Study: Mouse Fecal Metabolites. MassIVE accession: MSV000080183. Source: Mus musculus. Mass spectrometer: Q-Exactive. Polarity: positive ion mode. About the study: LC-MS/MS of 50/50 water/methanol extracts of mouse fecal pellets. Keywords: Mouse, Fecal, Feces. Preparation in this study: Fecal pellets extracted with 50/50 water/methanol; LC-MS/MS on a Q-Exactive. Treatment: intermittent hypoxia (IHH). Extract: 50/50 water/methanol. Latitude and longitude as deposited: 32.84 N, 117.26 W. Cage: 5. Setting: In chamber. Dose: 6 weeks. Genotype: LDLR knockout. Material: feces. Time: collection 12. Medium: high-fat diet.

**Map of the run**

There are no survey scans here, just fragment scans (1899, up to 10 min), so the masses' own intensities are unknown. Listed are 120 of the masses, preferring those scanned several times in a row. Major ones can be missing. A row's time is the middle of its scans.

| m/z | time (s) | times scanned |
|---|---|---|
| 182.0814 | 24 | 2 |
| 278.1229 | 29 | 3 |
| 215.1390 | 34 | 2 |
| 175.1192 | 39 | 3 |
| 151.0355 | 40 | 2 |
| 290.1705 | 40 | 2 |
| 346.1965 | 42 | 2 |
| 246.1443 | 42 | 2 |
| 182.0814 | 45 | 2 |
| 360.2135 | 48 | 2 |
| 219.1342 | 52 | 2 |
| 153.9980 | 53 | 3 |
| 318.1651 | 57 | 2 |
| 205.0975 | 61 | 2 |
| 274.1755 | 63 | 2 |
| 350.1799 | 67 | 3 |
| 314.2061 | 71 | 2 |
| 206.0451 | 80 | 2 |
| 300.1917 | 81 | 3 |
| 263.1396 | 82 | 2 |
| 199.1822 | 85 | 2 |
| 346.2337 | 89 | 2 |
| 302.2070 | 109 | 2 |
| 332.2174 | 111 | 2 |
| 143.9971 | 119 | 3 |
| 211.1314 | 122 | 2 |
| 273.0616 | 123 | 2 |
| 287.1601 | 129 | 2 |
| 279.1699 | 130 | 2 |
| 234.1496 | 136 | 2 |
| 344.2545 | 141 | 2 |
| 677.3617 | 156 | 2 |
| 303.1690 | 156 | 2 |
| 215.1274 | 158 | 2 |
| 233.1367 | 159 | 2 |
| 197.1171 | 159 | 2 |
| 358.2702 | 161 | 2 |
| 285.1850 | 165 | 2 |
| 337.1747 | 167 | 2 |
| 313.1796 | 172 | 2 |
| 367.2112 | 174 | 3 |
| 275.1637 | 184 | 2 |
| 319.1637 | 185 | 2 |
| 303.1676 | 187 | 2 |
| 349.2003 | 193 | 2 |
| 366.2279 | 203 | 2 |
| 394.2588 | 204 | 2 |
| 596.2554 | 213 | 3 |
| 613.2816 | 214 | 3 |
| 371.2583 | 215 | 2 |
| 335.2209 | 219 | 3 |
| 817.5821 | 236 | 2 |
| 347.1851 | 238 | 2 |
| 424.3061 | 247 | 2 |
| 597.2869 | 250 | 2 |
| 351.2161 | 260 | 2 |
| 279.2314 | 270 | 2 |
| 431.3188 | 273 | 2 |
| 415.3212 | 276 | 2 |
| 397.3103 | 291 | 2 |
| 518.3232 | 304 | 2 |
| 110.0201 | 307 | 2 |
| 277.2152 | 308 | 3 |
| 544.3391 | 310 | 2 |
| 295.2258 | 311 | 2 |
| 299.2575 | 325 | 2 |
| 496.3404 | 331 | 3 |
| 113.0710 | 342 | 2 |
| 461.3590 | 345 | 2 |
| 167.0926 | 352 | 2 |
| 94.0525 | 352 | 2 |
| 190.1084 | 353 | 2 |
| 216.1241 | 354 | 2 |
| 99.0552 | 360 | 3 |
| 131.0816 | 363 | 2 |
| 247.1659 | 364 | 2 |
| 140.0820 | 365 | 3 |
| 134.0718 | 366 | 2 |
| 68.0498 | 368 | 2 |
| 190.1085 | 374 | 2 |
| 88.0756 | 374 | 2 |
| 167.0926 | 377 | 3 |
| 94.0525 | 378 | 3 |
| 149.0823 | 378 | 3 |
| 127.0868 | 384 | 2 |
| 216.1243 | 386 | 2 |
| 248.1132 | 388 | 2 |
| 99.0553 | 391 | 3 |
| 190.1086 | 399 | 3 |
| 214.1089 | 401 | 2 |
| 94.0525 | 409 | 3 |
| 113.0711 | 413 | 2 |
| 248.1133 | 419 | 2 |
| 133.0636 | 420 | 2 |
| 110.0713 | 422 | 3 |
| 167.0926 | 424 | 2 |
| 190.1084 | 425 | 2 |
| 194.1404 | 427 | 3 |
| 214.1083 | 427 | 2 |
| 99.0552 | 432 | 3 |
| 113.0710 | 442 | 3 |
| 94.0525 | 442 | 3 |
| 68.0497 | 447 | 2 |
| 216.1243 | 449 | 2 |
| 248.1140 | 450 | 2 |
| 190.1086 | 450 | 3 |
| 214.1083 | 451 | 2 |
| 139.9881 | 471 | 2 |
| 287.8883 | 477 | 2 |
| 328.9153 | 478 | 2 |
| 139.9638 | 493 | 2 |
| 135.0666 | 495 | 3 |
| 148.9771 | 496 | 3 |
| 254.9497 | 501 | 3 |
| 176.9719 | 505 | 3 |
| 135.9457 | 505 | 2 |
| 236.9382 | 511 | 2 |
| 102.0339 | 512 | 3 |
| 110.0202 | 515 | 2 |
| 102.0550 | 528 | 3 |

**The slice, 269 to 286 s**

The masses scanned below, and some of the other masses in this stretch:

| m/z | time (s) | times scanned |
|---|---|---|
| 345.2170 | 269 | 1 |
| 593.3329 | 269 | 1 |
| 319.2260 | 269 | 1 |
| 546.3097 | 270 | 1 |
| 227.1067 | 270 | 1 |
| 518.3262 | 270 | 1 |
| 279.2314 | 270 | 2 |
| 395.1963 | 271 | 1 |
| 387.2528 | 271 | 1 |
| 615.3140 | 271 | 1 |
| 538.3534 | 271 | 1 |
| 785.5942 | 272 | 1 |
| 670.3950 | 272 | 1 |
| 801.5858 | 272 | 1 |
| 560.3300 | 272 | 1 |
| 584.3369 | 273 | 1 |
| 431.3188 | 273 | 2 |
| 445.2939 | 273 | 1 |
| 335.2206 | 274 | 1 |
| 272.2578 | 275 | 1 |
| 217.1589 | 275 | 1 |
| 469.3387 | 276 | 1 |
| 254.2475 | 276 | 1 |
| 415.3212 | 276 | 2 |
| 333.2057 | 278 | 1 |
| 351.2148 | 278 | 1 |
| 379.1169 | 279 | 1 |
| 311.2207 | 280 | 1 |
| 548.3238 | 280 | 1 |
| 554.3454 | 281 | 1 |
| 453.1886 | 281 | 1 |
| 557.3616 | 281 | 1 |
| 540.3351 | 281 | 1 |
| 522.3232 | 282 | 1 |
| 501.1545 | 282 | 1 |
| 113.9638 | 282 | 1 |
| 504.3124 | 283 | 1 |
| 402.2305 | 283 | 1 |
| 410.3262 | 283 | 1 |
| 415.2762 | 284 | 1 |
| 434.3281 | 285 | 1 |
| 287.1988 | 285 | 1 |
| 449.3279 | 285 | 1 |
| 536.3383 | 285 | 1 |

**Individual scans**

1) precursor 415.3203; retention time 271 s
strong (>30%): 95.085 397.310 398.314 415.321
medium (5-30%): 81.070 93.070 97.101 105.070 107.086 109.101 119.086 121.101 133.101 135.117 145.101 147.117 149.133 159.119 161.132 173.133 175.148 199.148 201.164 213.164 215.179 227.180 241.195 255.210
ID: Assigned product ions: 397.310 C27H41O2+, 147.117 C11H15+, 109.101 C8H13+, 107.086 C8H11+, 95.085 C7H11+, 81.070 C6H9+. Likely formula C27H46O5 ([M+H-2H2O]+, ion C27H43O3+). Estimated probability 0.94. Class: Steroids and steroid derivatives.
Chance of each structure for C27H46O5 [M+H-2H2O]+:
  18% trihydroxycholestanoic acid, CC(CCCC(C)C1CCC2C3C(O)CC4CC(O)CCC4(C)C3CC(O)C12C)C(=O)O
  5% CC(CCCC(C)C1CC(O)C2C3C(O)CC4CC(O)CCC4(C)C3CCC12C)C(=O)O
  3% CC(CCCC(C)C1C(O)CC2C3C(O)CC4CC(O)CCC4(C)C3CCC21C)C(=O)O
  74% not listed

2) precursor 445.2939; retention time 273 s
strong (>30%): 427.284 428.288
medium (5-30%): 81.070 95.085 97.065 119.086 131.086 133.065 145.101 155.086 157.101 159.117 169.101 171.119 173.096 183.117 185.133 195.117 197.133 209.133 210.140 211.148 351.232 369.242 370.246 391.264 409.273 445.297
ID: Assigned ions: 427.284 C27H39O4+, 155.086 C12H11+. The ion is C27H41O5+. Estimated probability 1.00.

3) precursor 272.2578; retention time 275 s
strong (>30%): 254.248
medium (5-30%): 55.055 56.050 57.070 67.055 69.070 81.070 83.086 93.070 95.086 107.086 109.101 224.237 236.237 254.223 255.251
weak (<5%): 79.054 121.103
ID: Assigned product ions: 254.248 C16H32NO+, 236.237 C16H30N+, 224.237 C15H30N+, 56.050 C3H6N+. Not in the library, but it fragments like SPB 17:1;O2 offset by -14.0157 = -CH2. 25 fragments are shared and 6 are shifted. Likely C16H33NO2, observed as [M+H]+. Probably one CH2 fewer (demethylated form or lower homolog); the site is not known. The formula is firmer than the structure.

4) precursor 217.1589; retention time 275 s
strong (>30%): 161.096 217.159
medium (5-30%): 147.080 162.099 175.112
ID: Assigned product ions: 175.112 C12H15O+, 161.096 C11H13O+, 147.080 C10H11O+. The ion is C15H21O+. Estimated probability 1.00.

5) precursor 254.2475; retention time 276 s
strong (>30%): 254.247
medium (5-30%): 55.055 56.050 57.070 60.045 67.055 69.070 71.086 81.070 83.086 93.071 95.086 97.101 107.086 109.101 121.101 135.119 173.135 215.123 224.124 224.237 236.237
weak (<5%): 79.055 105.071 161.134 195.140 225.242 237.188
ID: Appears at about the same time as scan 3, and together they fit one molecule, C16H33NO2, as [M+H]+ there and [M+H-H2O]+ here. That would make the ion C16H32NO+.

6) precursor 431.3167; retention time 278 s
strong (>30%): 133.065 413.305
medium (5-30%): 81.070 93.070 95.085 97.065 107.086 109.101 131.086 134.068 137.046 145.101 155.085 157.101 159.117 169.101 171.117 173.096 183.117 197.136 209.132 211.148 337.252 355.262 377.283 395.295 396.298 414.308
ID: Assigned ions: 413.305 C27H41O3+, 395.295 C27H39O2+, 173.096 C12H13O+, 155.085 C12H11+, 133.065 C9H9O+, 109.101 C8H13+. The ion is C27H43O4+. Estimated probability 0.99.

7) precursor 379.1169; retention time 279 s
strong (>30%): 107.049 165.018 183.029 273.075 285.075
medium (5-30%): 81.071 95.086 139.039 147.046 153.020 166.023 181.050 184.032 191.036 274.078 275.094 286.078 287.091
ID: Assigned product ions: 285.075 C16H13O5+, 273.075 C15H13O5+, 183.029 C8H7O5+, 181.050 C9H9O4+, 165.018 C8H5O4+, 107.049 C7H7O+. Likely formula C22H18O6 ([M+H]+, ion C22H19O6+). Estimated probability 0.97.
Chance of each structure for C22H18O6 [M+H]+:
  13% Phelligrin A, O=C1CC(c2ccc(O)cc2)Oc2cc(O)c(Cc3ccccc3O)c(O)c21
  4% O=C1CC(c2ccc(O)cc2)Oc2c(Cc3ccccc3O)c(O)cc(O)c21 (in silico)
  83% not listed

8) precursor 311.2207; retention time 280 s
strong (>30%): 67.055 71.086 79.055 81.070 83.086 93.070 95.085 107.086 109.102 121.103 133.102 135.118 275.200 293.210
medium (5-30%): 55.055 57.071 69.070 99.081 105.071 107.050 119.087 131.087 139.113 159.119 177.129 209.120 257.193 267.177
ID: Peaks explained: 293.210 C18H29O3+, 275.200 C18H27O2+, 95.085 C7H11+. The ion is C18H31O4+. Estimated probability 1.00.

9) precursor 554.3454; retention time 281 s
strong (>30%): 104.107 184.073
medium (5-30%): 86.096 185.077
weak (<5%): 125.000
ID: Assigned product ions: 184.073 C5H15NO4P+, 125.000 C2H6O4P+, 104.107 C5H14NO+, 86.096 C5H12N+. Tentatively the lipid PC 18:0;O (C26H52NO9P, [M+H]+). Estimated probability 0.92.

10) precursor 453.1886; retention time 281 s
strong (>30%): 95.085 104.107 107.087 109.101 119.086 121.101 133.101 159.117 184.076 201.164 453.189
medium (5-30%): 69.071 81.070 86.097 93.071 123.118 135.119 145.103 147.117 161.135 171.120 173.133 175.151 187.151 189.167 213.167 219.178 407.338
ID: By mass alone: 121.101 C9H13+, 109.101 C8H13+, 107.087 C8H11+, 104.107 C5H14NO+, 95.085 C7H11+. Commonly read as 104.107 (choline), though other structures fit.

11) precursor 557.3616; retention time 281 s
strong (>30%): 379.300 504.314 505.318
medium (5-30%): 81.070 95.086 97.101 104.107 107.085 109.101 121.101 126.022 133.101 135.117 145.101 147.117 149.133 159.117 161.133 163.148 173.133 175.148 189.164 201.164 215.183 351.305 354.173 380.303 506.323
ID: Peaks explained: 504.314 C29H46NO4S+, 201.164 C15H21+, 161.133 C12H17+, 147.117 C11H15+. Likely formula C29H49NO6S ([M+NH4]+, ion C29H53N2O6S+). Estimated probability 0.80.

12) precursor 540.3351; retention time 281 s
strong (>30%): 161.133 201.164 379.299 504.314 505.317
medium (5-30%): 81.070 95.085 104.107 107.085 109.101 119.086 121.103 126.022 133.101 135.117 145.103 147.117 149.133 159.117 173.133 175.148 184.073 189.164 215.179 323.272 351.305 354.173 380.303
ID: Elutes with scan 11, and the two masses fit one molecule, C29H49NO6S, as [M+NH4]+ there and [M+H]+ here. The ion is then C29H50NO6S+.

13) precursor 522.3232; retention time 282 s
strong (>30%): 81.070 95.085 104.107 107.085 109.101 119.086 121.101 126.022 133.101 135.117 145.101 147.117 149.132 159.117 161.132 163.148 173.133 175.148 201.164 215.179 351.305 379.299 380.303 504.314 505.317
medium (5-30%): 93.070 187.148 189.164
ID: Appears at about the same time as scan 11, and together they fit one molecule, C29H49NO6S, as [M+NH4]+ there and [M+H-H2O]+ here. That would make the ion C29H48NO5S+.

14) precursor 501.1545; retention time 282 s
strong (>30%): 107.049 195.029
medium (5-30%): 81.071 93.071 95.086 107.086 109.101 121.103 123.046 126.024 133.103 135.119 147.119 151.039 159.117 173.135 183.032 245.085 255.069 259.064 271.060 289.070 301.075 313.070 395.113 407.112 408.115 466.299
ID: Assigned ions: 407.112 C23H19O7+, 195.029 C9H7O5+, 107.049 C7H7O+. Likely formula C29H24O8 ([M+H]+, ion C29H25O8+). Estimated probability 0.89.
Chance of each structure for C29H24O8 [M+H]+:
  32% gericudranin D, O=C1c2c(O)c(Cc3ccc(O)cc3)c(O)c(Cc3ccc(O)cc3)c2OC(c2ccc(O)cc2)C1O
  68% not listed

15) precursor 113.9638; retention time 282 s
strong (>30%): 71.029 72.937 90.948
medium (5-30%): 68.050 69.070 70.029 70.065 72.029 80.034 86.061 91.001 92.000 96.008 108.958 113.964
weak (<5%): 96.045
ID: Reads as iron adduct ion (FeC2H4NO+). Estimated probability 0.97.

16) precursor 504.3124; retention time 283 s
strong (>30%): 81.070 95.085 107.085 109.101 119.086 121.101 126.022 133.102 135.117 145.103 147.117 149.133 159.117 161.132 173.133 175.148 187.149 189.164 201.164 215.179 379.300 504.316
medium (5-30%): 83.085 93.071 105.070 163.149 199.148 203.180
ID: Appears at about the same time as scan 11, and the two masses fit one molecule, C29H49NO6S, as [M+NH4]+ there and [M+H-2H2O]+ here. That would make the ion C29H46NO4S+.

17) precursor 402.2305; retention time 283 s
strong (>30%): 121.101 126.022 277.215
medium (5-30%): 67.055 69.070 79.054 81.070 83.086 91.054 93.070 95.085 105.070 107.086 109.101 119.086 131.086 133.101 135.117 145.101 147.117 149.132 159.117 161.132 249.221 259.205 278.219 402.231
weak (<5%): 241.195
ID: Assigned ions: 277.215 C18H29O2+, 135.117 C10H15+, 126.022 C2H8NO3S+, 121.101 C9H13+, 95.085 C7H11+, 81.070 C6H9+. Tentatively the lipid FA 18:3;O amide of taurine (C20H35NO5S, [M+H]+). Estimated probability 0.62.

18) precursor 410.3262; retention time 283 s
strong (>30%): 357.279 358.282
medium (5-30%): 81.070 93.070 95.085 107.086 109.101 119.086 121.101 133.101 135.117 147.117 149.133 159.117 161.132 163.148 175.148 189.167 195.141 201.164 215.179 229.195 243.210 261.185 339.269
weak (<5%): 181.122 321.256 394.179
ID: Fragment formulas: 357.279 C24H37O2+, 149.133 C11H17+, 147.117 C11H15+, 135.117 C10H15+, 95.085 C7H11+, 81.070 C6H9+. C24H40O4, seen as [M+NH4]+. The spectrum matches ChenoDeoxyCholic acid, CC12CCC3C(C(O)CC4CC(O)CCC43C)C1CCC2C(C)CCC(=O)O (MSI level 2). Could also be Deoxycholic acid (CC(CCC(=O)O)C1CCC2C3CCC4CC(O)CCC4(C)C3CC(O)C12C).

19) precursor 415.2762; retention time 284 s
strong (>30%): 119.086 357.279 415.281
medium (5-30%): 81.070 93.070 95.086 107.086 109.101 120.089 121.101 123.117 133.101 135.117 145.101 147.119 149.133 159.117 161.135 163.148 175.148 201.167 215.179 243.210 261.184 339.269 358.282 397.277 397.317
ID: By mass alone: 135.117 C10H15+, 121.101 C9H13+, 119.086 C9H11+, 95.086 C7H11+, 81.070 C6H9+.

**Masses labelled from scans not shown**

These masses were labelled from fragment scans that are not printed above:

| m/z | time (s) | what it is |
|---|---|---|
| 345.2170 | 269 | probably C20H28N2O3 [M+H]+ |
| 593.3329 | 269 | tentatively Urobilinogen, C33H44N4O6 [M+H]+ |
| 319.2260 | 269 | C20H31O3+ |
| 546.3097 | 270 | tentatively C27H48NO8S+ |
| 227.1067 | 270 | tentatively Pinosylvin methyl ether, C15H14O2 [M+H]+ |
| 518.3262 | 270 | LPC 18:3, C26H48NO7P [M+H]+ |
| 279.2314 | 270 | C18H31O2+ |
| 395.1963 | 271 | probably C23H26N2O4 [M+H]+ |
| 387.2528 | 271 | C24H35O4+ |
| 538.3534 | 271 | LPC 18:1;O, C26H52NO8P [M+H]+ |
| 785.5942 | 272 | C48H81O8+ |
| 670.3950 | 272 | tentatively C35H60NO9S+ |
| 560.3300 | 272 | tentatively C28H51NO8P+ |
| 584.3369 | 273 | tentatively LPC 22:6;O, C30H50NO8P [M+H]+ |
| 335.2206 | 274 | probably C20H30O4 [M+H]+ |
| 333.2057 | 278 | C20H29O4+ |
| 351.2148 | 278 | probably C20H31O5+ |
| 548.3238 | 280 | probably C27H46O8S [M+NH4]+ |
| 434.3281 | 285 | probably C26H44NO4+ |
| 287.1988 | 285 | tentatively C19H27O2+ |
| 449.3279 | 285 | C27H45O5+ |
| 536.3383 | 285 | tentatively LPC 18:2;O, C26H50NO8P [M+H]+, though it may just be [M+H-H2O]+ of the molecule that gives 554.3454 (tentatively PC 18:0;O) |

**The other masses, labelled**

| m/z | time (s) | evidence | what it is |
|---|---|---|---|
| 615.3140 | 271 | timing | probably [M+Na]+ of the molecule that gives 593.3329 (tentatively Urobilinogen) |
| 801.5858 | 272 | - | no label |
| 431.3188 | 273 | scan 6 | C27H43O4+ |
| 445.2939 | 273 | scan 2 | C27H41O5+ |
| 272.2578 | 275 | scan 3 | probably C16H33NO2 [M+H]+ |
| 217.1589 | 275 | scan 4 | C15H21O+ |
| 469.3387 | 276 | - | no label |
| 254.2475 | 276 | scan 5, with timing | probably [M+H-H2O]+ of the molecule that gives 272.2578 (C16H33NO2) |
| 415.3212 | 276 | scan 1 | probably C27H46O5 [M+H-2H2O]+ |
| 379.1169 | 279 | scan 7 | probably C22H18O6 [M+H]+ |
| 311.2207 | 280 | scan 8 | C18H31O4+ |
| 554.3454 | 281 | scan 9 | tentatively PC 18:0;O, C26H52NO9P [M+H]+ |
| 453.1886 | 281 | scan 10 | no label |
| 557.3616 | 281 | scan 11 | probably C29H49NO6S [M+NH4]+ |
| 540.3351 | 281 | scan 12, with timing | probably [M+H]+ of the molecule that gives 557.3616 (C29H49NO6S) |
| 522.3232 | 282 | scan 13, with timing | probably [M+H-H2O]+ of the molecule that gives 557.3616 (C29H49NO6S) |
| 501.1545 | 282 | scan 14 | probably C29H24O8 [M+H]+ |
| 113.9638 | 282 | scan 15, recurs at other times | probably an iron adduct ion (perhaps background, or a peak's tail) |
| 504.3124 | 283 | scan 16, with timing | probably [M+H-2H2O]+ of the molecule that gives 557.3616 (C29H49NO6S) |
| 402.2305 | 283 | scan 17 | tentatively FA 18:3;O amide of taurine, C20H35NO5S [M+H]+ |
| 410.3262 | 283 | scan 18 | putatively ChenoDeoxyCholic acid or an isomer, C24H40O4 [M+NH4]+ |
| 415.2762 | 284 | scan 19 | no label |

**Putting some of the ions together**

- At 269 s, 2 masses probably come from one molecule, tentatively Urobilinogen (C33H44N4O6): 593.3329 [M+H]+ and 615.3140 [M+Na]+.
- At 275 s, 2 masses probably come from one molecule, C16H33NO2: 272.2578 [M+H]+ and 254.2475 [M+H-H2O]+.
- At 281 s, 4 masses probably come from one molecule, C29H49NO6S: 557.3616 [M+NH4]+, 540.3351 [M+H]+, 522.3232 [M+H-H2O]+ and 504.3124 [M+H-2H2O]+.